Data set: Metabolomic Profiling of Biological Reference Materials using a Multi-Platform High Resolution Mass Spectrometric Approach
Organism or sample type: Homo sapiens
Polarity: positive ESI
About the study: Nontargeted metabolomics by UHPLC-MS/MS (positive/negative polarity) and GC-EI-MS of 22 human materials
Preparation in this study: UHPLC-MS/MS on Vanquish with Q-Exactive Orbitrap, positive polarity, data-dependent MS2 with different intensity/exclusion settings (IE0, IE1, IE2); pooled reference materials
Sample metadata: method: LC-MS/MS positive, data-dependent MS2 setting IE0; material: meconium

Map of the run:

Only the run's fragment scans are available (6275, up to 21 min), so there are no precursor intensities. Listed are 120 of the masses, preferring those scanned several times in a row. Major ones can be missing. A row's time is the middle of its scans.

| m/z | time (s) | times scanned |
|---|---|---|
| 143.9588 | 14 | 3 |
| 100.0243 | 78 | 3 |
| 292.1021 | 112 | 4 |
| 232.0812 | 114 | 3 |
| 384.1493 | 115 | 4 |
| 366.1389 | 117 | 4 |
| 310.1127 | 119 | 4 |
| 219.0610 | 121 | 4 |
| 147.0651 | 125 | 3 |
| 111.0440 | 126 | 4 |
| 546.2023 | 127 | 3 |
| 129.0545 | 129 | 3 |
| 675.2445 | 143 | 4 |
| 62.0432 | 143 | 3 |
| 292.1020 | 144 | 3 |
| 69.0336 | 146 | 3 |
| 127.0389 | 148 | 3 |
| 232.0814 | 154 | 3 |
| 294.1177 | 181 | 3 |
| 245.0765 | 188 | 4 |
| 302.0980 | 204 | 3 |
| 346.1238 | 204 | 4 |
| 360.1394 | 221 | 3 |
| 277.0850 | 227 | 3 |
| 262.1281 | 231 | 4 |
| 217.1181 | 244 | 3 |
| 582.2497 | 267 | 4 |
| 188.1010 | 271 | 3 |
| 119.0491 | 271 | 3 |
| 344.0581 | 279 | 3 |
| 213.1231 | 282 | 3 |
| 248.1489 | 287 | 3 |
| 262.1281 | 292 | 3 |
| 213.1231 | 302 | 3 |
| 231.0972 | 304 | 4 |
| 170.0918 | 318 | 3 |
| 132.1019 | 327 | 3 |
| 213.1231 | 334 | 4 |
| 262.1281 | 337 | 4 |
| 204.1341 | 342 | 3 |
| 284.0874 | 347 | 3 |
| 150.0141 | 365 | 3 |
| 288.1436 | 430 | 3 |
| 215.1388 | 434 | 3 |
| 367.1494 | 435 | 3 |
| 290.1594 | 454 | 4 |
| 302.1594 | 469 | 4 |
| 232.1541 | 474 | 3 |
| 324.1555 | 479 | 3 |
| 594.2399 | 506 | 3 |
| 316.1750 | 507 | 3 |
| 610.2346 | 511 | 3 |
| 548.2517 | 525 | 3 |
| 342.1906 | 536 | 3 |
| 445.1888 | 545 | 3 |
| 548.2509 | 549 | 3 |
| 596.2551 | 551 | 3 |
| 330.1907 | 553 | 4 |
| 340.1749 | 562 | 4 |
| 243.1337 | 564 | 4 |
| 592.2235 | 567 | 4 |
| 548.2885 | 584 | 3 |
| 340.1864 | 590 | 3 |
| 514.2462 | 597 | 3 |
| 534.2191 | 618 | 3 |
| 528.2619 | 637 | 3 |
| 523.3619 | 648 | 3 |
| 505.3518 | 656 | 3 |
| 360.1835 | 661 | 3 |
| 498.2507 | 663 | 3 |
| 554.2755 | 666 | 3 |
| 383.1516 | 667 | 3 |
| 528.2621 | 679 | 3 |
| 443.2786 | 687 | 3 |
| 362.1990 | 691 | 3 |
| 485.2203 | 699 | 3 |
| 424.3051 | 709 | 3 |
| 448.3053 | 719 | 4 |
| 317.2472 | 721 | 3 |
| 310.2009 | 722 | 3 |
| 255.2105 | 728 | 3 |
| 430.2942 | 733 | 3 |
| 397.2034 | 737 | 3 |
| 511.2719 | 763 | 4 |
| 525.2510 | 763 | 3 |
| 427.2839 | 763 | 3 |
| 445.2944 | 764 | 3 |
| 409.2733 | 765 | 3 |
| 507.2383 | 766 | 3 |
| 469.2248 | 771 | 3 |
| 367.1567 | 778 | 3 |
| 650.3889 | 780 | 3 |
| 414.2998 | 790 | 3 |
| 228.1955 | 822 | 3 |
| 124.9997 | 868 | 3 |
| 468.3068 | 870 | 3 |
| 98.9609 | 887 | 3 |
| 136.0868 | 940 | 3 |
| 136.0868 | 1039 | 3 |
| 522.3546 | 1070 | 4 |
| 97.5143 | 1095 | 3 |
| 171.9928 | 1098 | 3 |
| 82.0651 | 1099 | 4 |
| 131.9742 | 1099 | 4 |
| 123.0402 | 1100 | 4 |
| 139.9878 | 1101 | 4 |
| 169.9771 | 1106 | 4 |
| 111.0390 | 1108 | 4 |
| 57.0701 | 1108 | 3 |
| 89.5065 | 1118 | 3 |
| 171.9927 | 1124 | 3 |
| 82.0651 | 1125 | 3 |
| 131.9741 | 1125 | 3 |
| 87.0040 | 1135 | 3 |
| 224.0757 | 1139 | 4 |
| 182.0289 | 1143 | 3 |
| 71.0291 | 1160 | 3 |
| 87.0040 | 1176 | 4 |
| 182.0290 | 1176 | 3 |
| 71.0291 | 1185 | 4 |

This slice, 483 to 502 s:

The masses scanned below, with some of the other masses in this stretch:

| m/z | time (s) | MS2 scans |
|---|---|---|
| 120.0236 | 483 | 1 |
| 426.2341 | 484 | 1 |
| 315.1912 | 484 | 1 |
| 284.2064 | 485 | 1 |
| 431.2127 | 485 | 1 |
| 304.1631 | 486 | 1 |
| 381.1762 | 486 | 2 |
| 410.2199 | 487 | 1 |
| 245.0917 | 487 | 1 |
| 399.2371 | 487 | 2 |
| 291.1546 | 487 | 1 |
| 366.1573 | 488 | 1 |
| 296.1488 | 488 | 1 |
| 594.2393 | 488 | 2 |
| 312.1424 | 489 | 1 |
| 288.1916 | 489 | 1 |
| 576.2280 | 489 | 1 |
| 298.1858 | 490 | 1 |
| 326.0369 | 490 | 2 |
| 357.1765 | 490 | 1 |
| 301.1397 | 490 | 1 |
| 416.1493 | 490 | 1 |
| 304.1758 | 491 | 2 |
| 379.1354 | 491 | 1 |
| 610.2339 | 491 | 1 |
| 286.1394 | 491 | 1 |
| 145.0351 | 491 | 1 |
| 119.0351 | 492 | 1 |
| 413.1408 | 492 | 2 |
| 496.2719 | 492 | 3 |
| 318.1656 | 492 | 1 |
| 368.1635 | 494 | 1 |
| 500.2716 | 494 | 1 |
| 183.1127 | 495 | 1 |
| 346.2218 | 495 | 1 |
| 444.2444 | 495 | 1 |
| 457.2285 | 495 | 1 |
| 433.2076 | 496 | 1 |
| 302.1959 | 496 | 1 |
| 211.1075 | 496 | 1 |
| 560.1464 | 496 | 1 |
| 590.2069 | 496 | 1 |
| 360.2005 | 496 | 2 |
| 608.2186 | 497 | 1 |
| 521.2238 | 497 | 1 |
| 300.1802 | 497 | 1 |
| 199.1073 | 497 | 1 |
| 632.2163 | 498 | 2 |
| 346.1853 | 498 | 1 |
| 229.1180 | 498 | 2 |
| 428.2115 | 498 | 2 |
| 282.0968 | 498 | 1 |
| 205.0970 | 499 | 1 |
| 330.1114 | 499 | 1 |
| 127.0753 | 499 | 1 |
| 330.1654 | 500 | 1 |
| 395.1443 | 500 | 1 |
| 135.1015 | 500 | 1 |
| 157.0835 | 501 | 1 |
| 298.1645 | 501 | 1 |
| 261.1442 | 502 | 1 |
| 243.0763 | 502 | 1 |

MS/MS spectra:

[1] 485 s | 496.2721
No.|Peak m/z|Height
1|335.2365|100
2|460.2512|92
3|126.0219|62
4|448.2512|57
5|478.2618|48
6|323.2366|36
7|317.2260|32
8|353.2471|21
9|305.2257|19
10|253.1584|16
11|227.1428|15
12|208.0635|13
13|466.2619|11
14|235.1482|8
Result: Composition C26H42NO6S+; not identified further.
Assigned peaks: 478.2618 = C26H40NO5S+; 466.2619 = C25H40NO5S+; 460.2512 = C26H38NO4S+; 448.2512 = C25H38NO4S+; 353.2471 = C24H33O2+; 335.2365 = C24H31O+; 323.2366 = C23H31O+; 317.2260 = C24H29+; 305.2257 = C23H29+; 253.1584 = C18H21O+; 235.1482 = C18H19+; 227.1428 = C16H19O+; 208.0635 = C7H14NO4S+; 126.0219 = C2H8NO3S+

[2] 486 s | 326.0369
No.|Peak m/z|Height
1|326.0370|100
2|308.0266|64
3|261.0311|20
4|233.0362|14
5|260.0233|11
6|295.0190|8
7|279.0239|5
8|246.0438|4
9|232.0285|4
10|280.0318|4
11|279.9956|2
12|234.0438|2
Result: [M+H]+ of C11H11N5O3S2, probably Urothion, CSc1c(C(O)CO)sc2nc3nc(N)[nH]c(=O)c3nc12. Likely class: Pteridines and derivatives.
Assigned peaks: 326.0370 = C11H12N5O3S2+ precursor; 308.0266 = C11H10N5O2S2+; 295.0190 = C10H9N5O2S2+•; 280.0318 = C10H10N5OS2+; 261.0311 = C10H7N5O2S+•; 260.0233 = C10H6N5O2S+; 246.0438 = C10H8N5OS+; 233.0362 = C9H7N5OS+•; 232.0285 = C9H6N5OS+
Candidates for C11H11N5O3S2 [M+H]+, with the chance of each: Urothion, CSc1c(C(O)CO)sc2nc3nc(N)[nH]c(=O)c3nc12 0.77; none of these 0.23

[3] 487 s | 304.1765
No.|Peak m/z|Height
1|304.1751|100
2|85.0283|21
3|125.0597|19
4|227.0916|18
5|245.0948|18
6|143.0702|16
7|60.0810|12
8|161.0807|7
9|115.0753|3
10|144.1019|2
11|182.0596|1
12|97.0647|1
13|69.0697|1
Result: [M+H]+ of CAR 7:1;O2, C14H25NO6 (rule-based lipid annotation).
Assigned peaks: 304.1751 = C14H26NO6+ precursor; 227.0916 = C11H15O5+; 161.0807 = C7H13O4+; 144.1019 = C7H14NO2+; 143.0702 = C7H11O3+; 125.0597 = C7H9O2+; 115.0753 = C6H11O2+; 97.0647 = C6H9O+; 85.0283 = C4H5O2+; 69.0697 = C5H9+; 60.0810 = C3H10N+

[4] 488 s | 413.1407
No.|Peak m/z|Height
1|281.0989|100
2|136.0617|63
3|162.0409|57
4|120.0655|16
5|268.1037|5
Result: Level 3: C15H20N6O8 | [M+H]+ | N6-Threonylcarbamoyladenosine or isomer | C(=O)(Nc1ncnc2c1ncn2C1OC(CO)C(O)C1O)NC(C(=O)O)C(C)O.
Assigned peaks: 281.0989 = C10H13N6O4+; 162.0409 = C6H4N5O+; 136.0617 = C5H6N5+; 120.0655 = C4H10NO3+

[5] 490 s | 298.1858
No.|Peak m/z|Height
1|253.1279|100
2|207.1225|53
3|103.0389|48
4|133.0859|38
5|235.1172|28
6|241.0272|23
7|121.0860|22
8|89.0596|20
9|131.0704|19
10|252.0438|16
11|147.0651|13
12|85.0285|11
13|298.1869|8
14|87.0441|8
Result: Ion C12H28NO7+, likely [M+NH4]+ of C12H24O7; structure open.
Assigned peaks: 298.1869 = C12H28NO7+ precursor; 253.1279 = C10H21O7+; 235.1172 = C10H19O6+; 207.1225 = C9H19O5+; 147.0651 = C6H11O4+; 133.0859 = C6H13O3+; 131.0704 = C6H11O3+; 121.0860 = C5H13O3+; 103.0389 = C4H7O3+; 89.0596 = C4H9O2+; 87.0441 = C4H7O2+; 85.0285 = C4H5O2+
Candidates for C12H24O7 [M+NH4]+, with the chance of each: CCOC(=O)COCCOCCOCCOCCO 0.48; none of these 0.52

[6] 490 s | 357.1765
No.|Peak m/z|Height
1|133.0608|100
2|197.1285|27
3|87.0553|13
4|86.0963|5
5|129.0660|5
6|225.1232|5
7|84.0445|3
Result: Ion C15H25N4O6+, likely [M+H]+ of C15H24N4O6; structure open.
Assigned peaks: 225.1232 = C11H17N2O3+; 197.1285 = C10H17N2O2+; 133.0608 = C4H9N2O3+; 129.0660 = C5H9N2O2+; 87.0553 = C3H7N2O+; 86.0963 = C5H12N+
Candidates for C15H24N4O6 [M+H]+, with the chance of each: CC(C)CC(NC(=O)C1CCC(=O)N1)C(=O)NC(CC(N)=O)C(=O)O (in silico) 0.06; CCC(C)C(NC(=O)C1CCC(=O)N1)C(=O)NC(CC(N)=O)C(=O)O (in silico) 0.05; none of these 0.89

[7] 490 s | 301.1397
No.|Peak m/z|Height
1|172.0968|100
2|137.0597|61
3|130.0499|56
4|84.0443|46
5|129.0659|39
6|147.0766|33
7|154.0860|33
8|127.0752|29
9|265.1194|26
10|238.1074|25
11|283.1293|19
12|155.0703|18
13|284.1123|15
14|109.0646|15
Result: Ion C13H21N2O6+, likely [M+H]+ of C13H20N2O6; structure open.
Assigned peaks: 284.1123 = C13H18NO6+; 283.1293 = C13H19N2O5+; 238.1074 = C12H16NO4+; 172.0968 = C8H14NO3+; 155.0703 = C8H11O3+; 154.0860 = C8H12NO2+; 147.0766 = C5H11N2O3+; 137.0597 = C8H9O2+; 130.0499 = C5H8NO3+; 129.0659 = C5H9N2O2+; 127.0752 = C7H11O2+; 109.0646 = C7H9O+; 84.0443 = C4H6NO+

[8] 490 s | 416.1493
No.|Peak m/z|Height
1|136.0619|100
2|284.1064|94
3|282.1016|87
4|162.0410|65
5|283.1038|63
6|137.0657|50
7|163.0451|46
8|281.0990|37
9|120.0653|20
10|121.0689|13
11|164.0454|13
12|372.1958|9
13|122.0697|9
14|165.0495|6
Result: Precursor loses C5H8O4 to 284.1064. Low-mass fragments fit 162.0410 C6H4N5O+, 136.0619 C5H6N5+, 120.0653 C4H10NO3+. Often a marker: 136.0619 (protonated adenine); isomers are possible.

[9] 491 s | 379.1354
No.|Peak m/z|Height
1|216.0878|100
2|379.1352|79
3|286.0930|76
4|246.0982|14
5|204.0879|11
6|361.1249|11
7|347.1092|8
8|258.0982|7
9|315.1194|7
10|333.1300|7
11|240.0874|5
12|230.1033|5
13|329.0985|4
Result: Ion C15H19N6O6+, likely [M+H]+ of C15H18N6O6; structure open.
Assigned peaks: 379.1352 = C15H19N6O6+ precursor; 361.1249 = C15H17N6O5+; 347.1092 = C14H15N6O5+; 333.1300 = C14H17N6O4+; 315.1194 = C14H15N6O3+; 286.0930 = C13H12N5O3+; 230.1033 = C11H12N5O+; 216.0878 = C10H10N5O+; 204.0879 = C9H10N5O+
Candidates for C15H18N6O6 [M+H]+, with the chance of each: COC(=O)NC(C(=O)O)C(O)Cc1c(C)nc2n(C)c3nc[nH]c3c(=O)n12 (in silico) 0.22; none of these 0.78

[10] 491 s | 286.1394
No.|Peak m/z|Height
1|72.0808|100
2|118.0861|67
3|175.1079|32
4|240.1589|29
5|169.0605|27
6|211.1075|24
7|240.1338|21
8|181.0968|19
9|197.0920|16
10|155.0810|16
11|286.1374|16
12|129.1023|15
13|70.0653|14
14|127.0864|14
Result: Ion C12H20N3O5+, likely [M+H]+ of C12H19N3O5; structure open.
Assigned peaks: 286.1374 = C12H20N3O5+ precursor; 240.1338 = C11H18N3O3+; 211.1075 = C10H15N2O3+; 197.0920 = C9H13N2O3+; 181.0968 = C9H13N2O2+; 175.1079 = C7H15N2O3+; 169.0605 = C7H9N2O3+; 155.0810 = C7H11N2O2+; 129.1023 = C6H13N2O+; 127.0864 = C6H11N2O+; 118.0861 = C5H12NO2+; 72.0808 = C4H10N+; 70.0653 = C4H8N+
Candidates, with the chance of each: CC(C)C(NC(=O)CNC(=O)C1CCC(=O)N1)C(=O)O as [M+H]+ (in silico) 0.19; Glu-Gly-Val, CC(C)C(NC(=O)CNC(=O)C(N)CCC(=O)O)C(=O)O as [M+H-H2O]+ 0.05; none of these 0.76

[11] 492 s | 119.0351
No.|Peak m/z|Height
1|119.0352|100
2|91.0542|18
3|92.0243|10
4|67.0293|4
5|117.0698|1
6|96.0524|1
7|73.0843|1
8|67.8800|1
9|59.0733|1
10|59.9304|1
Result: Composition C5H3N4+; not identified further. This ion alone may not settle the call.

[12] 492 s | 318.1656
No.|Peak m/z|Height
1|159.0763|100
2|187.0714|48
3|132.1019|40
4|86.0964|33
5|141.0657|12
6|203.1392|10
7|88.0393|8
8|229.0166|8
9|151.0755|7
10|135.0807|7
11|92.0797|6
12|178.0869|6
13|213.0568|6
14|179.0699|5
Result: Ion C13H24N3O6+, likely [M+H]+ of C13H23N3O6; structure open.
Assigned peaks: 203.1392 = C9H19N2O3+; 187.0714 = C7H11N2O4+; 179.0699 = C10H11O3+; 178.0869 = C10H12NO2+; 159.0763 = C6H11N2O3+; 151.0755 = C9H11O2+; 141.0657 = C6H9N2O2+; 135.0807 = C9H11O+; 132.1019 = C6H14NO2+; 88.0393 = C3H6NO2+; 86.0964 = C5H12N+
Candidates for C13H23N3O6 [M+H]+, with the chance of each: Asp-Ala-Leu, CC(C)CC(NC(=O)C(C)NC(=O)C(N)CC(=O)O)C(=O)O 0.18; Asp-Ala-Ile, CCC(C)C(NC(=O)C(C)NC(=O)C(N)CC(=O)O)C(=O)O 0.11; none of these 0.71

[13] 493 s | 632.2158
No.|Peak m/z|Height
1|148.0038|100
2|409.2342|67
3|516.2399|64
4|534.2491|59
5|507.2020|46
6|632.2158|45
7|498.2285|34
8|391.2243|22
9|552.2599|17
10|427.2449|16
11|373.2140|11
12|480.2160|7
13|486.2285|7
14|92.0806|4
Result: Ion C26H43NNaO11S2+, likely [M+Na]+ of C26H43NO11S2; structure open. Likely class: Steroids and steroid derivatives.
Assigned peaks: 632.2158 = C26H43NNaO11S2+ precursor; 552.2599 = C26H43NNaO8S+; 534.2491 = C26H41NNaO7S+; 516.2399 = C22H39NNaO11+; 507.2020 = C24H36NaO8S+; 498.2285 = C25H38O8S+•

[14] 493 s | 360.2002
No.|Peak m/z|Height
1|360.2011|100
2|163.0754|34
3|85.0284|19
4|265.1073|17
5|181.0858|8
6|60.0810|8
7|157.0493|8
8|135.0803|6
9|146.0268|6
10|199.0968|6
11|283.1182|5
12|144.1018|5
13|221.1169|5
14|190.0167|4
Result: A weak lead: CAR 10:2;O3, C17H29NO7, [M+H]+.
Assigned peaks: 360.2011 = C17H30NO7+ precursor; 283.1182 = C14H19O6+; 265.1073 = C14H17O5+; 199.0968 = C10H15O4+; 181.0858 = C10H13O3+; 163.0754 = C10H11O2+; 157.0493 = C7H9O4+; 144.1018 = C7H14NO2+; 135.0803 = C9H11O+; 85.0284 = C4H5O2+; 60.0810 = C3H10N+

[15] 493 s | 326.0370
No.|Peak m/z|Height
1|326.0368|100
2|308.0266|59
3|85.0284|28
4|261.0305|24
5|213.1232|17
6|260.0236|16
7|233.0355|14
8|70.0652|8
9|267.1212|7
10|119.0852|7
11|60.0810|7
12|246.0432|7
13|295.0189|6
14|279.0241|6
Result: [M+H]+ of C11H11N5O3S2, probably Urothion, CSc1c(C(O)CO)sc2nc3nc(N)[nH]c(=O)c3nc12.
Assigned peaks: 326.0368 = C11H12N5O3S2+ precursor; 308.0266 = C11H10N5O2S2+; 295.0189 = C10H9N5O2S2+•; 279.0241 = C10H9N5OS2+•; 261.0305 = C10H7N5O2S+•; 260.0236 = C10H6N5O2S+; 233.0355 = C9H7N5OS+•; 85.0284 = C4H5O2+; 70.0652 = C4H8N+
Candidates for C11H11N5O3S2 [M+H]+, with the chance of each: Urothion, CSc1c(C(O)CO)sc2nc3nc(N)[nH]c(=O)c3nc12 0.83; none of these 0.17

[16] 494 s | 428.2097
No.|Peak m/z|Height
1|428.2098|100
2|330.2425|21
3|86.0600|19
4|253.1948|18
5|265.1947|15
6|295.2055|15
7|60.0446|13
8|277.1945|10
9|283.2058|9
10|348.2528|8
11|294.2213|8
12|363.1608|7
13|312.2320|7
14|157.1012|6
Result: Precursor loses SO3 to 348.2528. Low-mass fragments fit 157.1012 C12H13+, 86.0600 C4H8NO+, 60.0446 C2H6NO+.

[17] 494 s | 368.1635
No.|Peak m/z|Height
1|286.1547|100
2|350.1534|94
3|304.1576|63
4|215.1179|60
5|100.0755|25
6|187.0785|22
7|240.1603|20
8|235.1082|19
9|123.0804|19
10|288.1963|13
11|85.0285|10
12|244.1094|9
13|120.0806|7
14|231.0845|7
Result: Precursor loses H2O to 350.1534. Ranked ion formulas (unconfirmed): C17H26N3O4S+, score 0.81. The first would be C17H25N3O4S as [M+H]+. If C17H26N3O4S+: peaks explained: 350.1534 C17H24N3O3S+, 286.1547 C16H20N3O2+, 240.1603 C13H22NO3+, 235.1082 C12H15N2O3+, 231.0845 C14H15OS+, 215.1179 C13H15N2O+, 187.0785 C9H15O2S+, 123.0804 C8H11O+, 120.0806 C8H10N+, 100.0755 C5H10NO+, 85.0285 C4H5O2+.

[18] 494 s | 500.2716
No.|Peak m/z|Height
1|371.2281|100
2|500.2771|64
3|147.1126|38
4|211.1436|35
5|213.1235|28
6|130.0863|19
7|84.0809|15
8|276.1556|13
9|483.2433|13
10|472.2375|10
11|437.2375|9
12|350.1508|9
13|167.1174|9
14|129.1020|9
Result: Precursor loses C5H7NO3 to 371.2281. Low-mass fragments fit 147.1126 C6H15N2O2+, 130.0863 C6H12NO2+, 129.1020 C6H13N2O+, 84.0809 C5H10N+. Ranked ion formulas (unconfirmed): C22H38N5O8+, score 0.18.

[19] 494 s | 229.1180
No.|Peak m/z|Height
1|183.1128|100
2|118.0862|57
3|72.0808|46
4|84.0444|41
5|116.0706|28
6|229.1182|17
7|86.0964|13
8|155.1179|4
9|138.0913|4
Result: Composition C10H17N2O4+; not identified further.
Assigned peaks: 229.1182 = C10H17N2O4+ precursor; 183.1128 = C9H15N2O2+; 155.1179 = C8H15N2O+; 118.0862 = C5H12NO2+; 116.0706 = C5H10NO2+; 86.0964 = C5H12N+; 84.0444 = C4H6NO+; 72.0808 = C4H10N+

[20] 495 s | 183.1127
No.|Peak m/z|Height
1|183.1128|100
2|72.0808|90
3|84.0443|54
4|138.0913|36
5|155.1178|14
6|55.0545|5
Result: Composition C9H15N2O2+; not identified further.
Assigned peaks: 183.1128 = C9H15N2O2+ precursor; 155.1178 = C8H15N2O+; 138.0913 = C8H12NO+; 84.0443 = C4H6NO+; 72.0808 = C4H10N+; 55.0545 = C4H7+

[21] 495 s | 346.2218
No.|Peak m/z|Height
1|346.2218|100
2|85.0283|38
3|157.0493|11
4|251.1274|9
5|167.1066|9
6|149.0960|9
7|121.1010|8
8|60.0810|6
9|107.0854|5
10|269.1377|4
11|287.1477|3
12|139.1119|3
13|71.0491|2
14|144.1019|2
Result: CAR 10:1;O2, C17H31NO6, [M+H]+; acylcarnitine by its class-specific fragments.
Assigned peaks: 346.2218 = C17H32NO6+ precursor; 287.1477 = C14H23O6+; 269.1377 = C14H21O5+; 251.1274 = C14H19O4+; 167.1066 = C10H15O2+; 157.0493 = C7H9O4+; 149.0960 = C10H13O+; 144.1019 = C7H14NO2+; 139.1119 = C9H15O+; 121.1010 = C9H13+; 107.0854 = C8H11+; 85.0283 = C4H5O2+; 71.0491 = C4H7O+; 60.0810 = C3H10N+

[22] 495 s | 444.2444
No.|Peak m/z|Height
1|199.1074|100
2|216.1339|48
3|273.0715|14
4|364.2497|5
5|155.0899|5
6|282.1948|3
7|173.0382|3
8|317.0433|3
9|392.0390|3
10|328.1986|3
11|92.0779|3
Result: Unknown.

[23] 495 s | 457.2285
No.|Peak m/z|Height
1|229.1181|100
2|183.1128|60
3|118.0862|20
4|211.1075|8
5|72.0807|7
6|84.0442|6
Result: Tentative composition C20H33N4O8+.
Assigned peaks: 229.1181 = C10H17N2O4+; 211.1075 = C10H15N2O3+; 183.1128 = C9H15N2O2+; 118.0862 = C5H12NO2+; 84.0442 = C4H6NO+; 72.0807 = C4H10N+

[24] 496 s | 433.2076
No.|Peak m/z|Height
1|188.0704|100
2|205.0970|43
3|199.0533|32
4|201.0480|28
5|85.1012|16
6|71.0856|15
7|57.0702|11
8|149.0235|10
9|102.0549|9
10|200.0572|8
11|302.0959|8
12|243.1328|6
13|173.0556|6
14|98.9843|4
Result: Low-mass fragments fit 173.0556 C6H9N2O4+, 102.0549 C4H8NO2+, 85.1012 C6H13+, 71.0856 C5H11+, 57.0702 C4H9+.

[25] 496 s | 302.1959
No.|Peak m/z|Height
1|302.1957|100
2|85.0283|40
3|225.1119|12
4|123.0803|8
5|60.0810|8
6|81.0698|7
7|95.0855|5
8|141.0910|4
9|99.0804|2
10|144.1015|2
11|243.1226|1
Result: CAR 8:1;O, C15H27NO5, [M+H]+; acylcarnitine by its class-specific fragments. Only the carbons, unsaturation and extra oxygens of the chain are known.
Assigned peaks: 302.1957 = C15H28NO5+ precursor; 225.1119 = C12H17O4+; 141.0910 = C8H13O2+; 123.0803 = C8H11O+; 99.0804 = C6H11O+; 95.0855 = C7H11+; 85.0283 = C4H5O2+; 81.0698 = C6H9+; 60.0810 = C3H10N+

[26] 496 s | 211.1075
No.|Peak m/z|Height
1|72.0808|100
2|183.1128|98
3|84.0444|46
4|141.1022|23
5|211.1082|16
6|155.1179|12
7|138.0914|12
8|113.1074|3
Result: Composition C10H15N2O3+; not identified further.
Assigned peaks: 211.1082 = C10H15N2O3+ precursor; 183.1128 = C9H15N2O2+; 155.1179 = C8H15N2O+; 141.1022 = C7H13N2O+; 138.0914 = C8H12NO+; 84.0444 = C4H6NO+; 72.0808 = C4H10N+

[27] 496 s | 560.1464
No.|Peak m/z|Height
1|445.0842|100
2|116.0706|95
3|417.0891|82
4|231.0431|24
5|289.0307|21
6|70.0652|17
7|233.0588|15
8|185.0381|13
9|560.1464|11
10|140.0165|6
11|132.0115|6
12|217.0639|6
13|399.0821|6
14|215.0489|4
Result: Low-mass fragments fit 116.0706 C5H10NO2+, 70.0652 C4H8N+. Often a marker: 70.0652 (proline immonium); isomers are possible.

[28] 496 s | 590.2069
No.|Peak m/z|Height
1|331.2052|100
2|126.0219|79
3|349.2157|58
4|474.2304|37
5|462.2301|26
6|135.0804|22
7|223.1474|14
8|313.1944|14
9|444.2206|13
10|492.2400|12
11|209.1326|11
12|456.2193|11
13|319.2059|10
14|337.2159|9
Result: Composition C26H40NO10S2+; not identified further.
Assigned peaks: 492.2400 = C26H38NO6S+; 462.2301 = C25H36NO5S+; 444.2206 = C25H34NO4S+; 349.2157 = C24H29O2+; 337.2159 = C23H29O2+; 331.2052 = C24H27O+; 319.2059 = C23H27O+; 313.1944 = C24H25+; 223.1474 = C17H19+; 209.1326 = C16H17+; 135.0804 = C9H11O+; 126.0219 = C2H8NO3S+

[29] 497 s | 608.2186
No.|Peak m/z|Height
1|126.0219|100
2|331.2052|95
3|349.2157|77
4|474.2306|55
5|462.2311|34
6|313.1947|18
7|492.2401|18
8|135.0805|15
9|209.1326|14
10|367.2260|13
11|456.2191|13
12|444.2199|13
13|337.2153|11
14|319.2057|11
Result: Ion C26H42NO11S2+, likely [M+H]+ of C26H41NO11S2; structure open.
Assigned peaks: 492.2401 = C23H40O9S+•; 462.2311 = C25H36NO5S+; 444.2199 = C25H34NO4S+; 367.2260 = C24H31O3+; 349.2157 = C24H29O2+; 337.2153 = C23H29O2+; 331.2052 = C24H27O+; 319.2057 = C23H27O+; 313.1947 = C24H25+; 209.1326 = C16H17+; 135.0805 = C9H11O+; 126.0219 = C2H8NO3S+

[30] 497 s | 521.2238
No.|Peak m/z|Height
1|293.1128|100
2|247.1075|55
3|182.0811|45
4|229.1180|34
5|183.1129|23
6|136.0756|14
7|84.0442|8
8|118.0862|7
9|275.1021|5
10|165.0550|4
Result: Tentative composition C24H33N4O9+.
Assigned peaks: 293.1128 = C14H17N2O5+; 275.1021 = C14H15N2O4+; 247.1075 = C13H15N2O3+; 229.1180 = C10H17N2O4+; 183.1129 = C9H15N2O2+; 182.0811 = C9H12NO3+; 136.0756 = C8H10NO+; 118.0862 = C5H12NO2+; 84.0442 = C4H6NO+

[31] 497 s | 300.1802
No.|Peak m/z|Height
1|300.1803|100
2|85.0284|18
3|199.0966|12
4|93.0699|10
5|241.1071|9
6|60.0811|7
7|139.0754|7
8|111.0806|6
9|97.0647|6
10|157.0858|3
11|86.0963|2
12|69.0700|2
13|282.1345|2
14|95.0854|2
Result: CAR 8:2;O, C15H25NO5, [M+H]+; acylcarnitine by its class-specific fragments. Only the carbons, unsaturation and extra oxygens of the chain are known.
Assigned peaks: 300.1803 = C15H26NO5+ precursor; 241.1071 = C12H17O5+; 199.0966 = C10H15O4+; 157.0858 = C8H13O3+; 139.0754 = C8H11O2+; 111.0806 = C7H11O+; 97.0647 = C6H9O+; 95.0854 = C7H11+; 93.0699 = C7H9+; 86.0963 = C5H12N+; 85.0284 = C4H5O2+; 69.0700 = C5H9+; 60.0811 = C3H10N+

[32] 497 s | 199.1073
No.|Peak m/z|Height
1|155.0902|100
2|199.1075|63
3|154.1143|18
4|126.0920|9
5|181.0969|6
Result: Tentative composition C9H15N2O3+. This ion alone may not settle the call. Much of the strong signal is not assigned to this ion.

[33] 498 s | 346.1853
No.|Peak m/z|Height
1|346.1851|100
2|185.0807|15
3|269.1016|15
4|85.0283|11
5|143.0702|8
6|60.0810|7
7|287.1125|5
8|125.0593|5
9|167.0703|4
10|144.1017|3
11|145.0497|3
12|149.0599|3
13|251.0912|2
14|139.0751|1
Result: Ion C16H28NO7+, likely [M+H]+ of C16H27NO7; structure open.
Assigned peaks: 346.1851 = C16H28NO7+ precursor; 287.1125 = C13H19O7+; 269.1016 = C13H17O6+; 251.0912 = C13H15O5+; 185.0807 = C9H13O4+; 167.0703 = C9H11O3+; 149.0599 = C9H9O2+; 145.0497 = C6H9O4+; 144.1017 = C7H14NO2+; 143.0702 = C7H11O3+; 139.0751 = C8H11O2+; 125.0593 = C7H9O2+; 85.0283 = C4H5O2+; 60.0810 = C3H10N+

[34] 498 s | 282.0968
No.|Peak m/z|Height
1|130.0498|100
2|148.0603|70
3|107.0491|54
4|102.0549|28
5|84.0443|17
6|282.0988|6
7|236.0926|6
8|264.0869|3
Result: Ion C13H16NO6+, likely [M+H]+ of C13H15NO6; structure open.
Assigned peaks: 282.0988 = C13H16NO6+ precursor; 236.0926 = C12H14NO4+; 148.0603 = C5H10NO4+; 130.0498 = C5H8NO3+; 107.0491 = C7H7O+; 102.0549 = C4H8NO2+; 84.0443 = C4H6NO+
Candidates for C13H15NO6 [M+H]+, with the chance of each: 4-Hydroxyphenylacetylglutamate, O=C(O)CCC(NC(=O)Cc1ccc(O)cc1)C(=O)O 0.44; none of these 0.56

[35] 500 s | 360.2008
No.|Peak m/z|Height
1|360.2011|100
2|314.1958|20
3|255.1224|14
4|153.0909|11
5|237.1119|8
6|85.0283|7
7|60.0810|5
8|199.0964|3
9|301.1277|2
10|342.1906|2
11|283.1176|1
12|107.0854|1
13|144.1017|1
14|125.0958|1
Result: Ion C17H30NO7+, likely [M+H]+ of C17H29NO7; structure open.
Assigned peaks: 360.2011 = C17H30NO7+ precursor; 342.1906 = C17H28NO6+; 314.1958 = C16H28NO5+; 301.1277 = C14H21O7+; 283.1176 = C14H19O6+; 255.1224 = C13H19O5+; 199.0964 = C10H15O4+; 153.0909 = C9H13O2+; 144.1017 = C7H14NO2+; 125.0958 = C8H13O+; 107.0854 = C8H11+; 85.0283 = C4H5O2+; 60.0810 = C3H10N+

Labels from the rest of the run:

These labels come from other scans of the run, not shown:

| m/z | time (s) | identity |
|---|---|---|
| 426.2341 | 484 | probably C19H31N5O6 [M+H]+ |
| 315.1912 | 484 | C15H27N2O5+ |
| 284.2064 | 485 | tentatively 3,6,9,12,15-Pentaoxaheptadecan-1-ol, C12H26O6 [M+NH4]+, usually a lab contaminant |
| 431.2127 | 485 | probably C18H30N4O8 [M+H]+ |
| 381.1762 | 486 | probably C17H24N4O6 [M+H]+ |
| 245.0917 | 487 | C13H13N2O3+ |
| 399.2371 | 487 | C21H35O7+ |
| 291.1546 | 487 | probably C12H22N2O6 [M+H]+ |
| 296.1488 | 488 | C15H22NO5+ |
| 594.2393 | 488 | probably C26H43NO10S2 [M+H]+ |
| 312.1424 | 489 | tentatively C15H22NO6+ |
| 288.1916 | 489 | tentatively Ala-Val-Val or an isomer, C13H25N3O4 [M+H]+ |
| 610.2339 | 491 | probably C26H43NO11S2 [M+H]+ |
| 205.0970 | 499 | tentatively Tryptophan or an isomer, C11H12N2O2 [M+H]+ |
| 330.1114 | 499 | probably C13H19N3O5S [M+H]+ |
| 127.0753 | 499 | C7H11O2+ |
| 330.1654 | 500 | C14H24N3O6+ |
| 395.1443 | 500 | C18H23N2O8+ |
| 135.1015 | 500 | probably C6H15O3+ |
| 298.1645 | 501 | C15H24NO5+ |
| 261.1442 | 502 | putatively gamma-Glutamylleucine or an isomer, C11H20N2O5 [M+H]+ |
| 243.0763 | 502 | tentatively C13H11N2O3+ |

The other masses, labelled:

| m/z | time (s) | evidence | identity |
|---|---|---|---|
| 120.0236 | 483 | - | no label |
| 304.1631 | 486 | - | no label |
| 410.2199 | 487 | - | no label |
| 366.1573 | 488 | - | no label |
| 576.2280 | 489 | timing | probably [M+H-H2O]+ of the molecule that gives 594.2393 (C26H43NO10S2) |
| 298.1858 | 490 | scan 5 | probably C12H24O7 [M+NH4]+ |
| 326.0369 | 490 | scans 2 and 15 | likely Urothion, C11H11N5O3S2 [M+H]+ |
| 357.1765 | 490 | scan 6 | probably C15H24N4O6 [M+H]+ |
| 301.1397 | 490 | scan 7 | probably C13H20N2O6 [M+H]+ |
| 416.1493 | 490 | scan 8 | no label |
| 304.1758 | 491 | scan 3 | CAR 7:1;O2, C14H25NO6 [M+H]+ |
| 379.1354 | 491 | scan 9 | probably C15H18N6O6 [M+H]+ |
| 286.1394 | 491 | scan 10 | probably C12H19N3O5 [M+H]+ |
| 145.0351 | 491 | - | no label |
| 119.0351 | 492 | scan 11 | probably C5H3N4+ |
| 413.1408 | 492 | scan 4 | tentatively N6-Threonylcarbamoyladenosine or an isomer, C15H20N6O8 [M+H]+ |
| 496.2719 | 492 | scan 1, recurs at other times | C26H42NO6S+ (perhaps background, or a peak's tail) |
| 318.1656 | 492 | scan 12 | probably C13H23N3O6 [M+H]+ |
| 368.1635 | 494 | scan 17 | no label |
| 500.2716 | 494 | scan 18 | no label |
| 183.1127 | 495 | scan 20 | C9H15N2O2+ |
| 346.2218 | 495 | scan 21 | CAR 10:1;O2, C17H31NO6 [M+H]+ |
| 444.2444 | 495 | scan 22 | no label |
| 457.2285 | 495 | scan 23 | tentatively C20H33N4O8+ |
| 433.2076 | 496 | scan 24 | no label |
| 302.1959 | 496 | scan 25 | CAR 8:1;O, C15H27NO5 [M+H]+ |
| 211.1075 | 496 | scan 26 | C10H15N2O3+ |
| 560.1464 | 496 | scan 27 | no label |
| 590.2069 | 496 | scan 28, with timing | probably [M+H-H2O]+ of the molecule that gives 608.2186 (C26H41NO11S2) |
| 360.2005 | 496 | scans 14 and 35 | tentatively CAR 10:2;O3, C17H29NO7 [M+H]+ |
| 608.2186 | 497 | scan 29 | probably C26H41NO11S2 [M+H]+ |
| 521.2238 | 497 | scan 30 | tentatively C24H33N4O9+ |
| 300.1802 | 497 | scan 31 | CAR 8:2;O, C15H25NO5 [M+H]+ |
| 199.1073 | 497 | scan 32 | tentatively C9H15N2O3+ (the spectrum may be mixed) |
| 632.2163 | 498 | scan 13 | probably C26H43NO11S2 [M+Na]+ |
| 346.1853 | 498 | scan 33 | probably C16H27NO7 [M+H]+ |
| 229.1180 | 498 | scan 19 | C10H17N2O4+ |
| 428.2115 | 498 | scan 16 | no label |
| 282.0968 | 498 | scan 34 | probably C13H15NO6 [M+H]+ |
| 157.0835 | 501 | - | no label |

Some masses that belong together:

- At 488 s, 2 masses probably come from one molecule, C26H43NO10S2: 594.2393 [M+H]+ and 576.2280 [M+H-H2O]+.
- At 497 s, 2 masses probably come from one molecule, C26H41NO11S2: 608.2186 [M+H]+ and 590.2069 [M+H-H2O]+.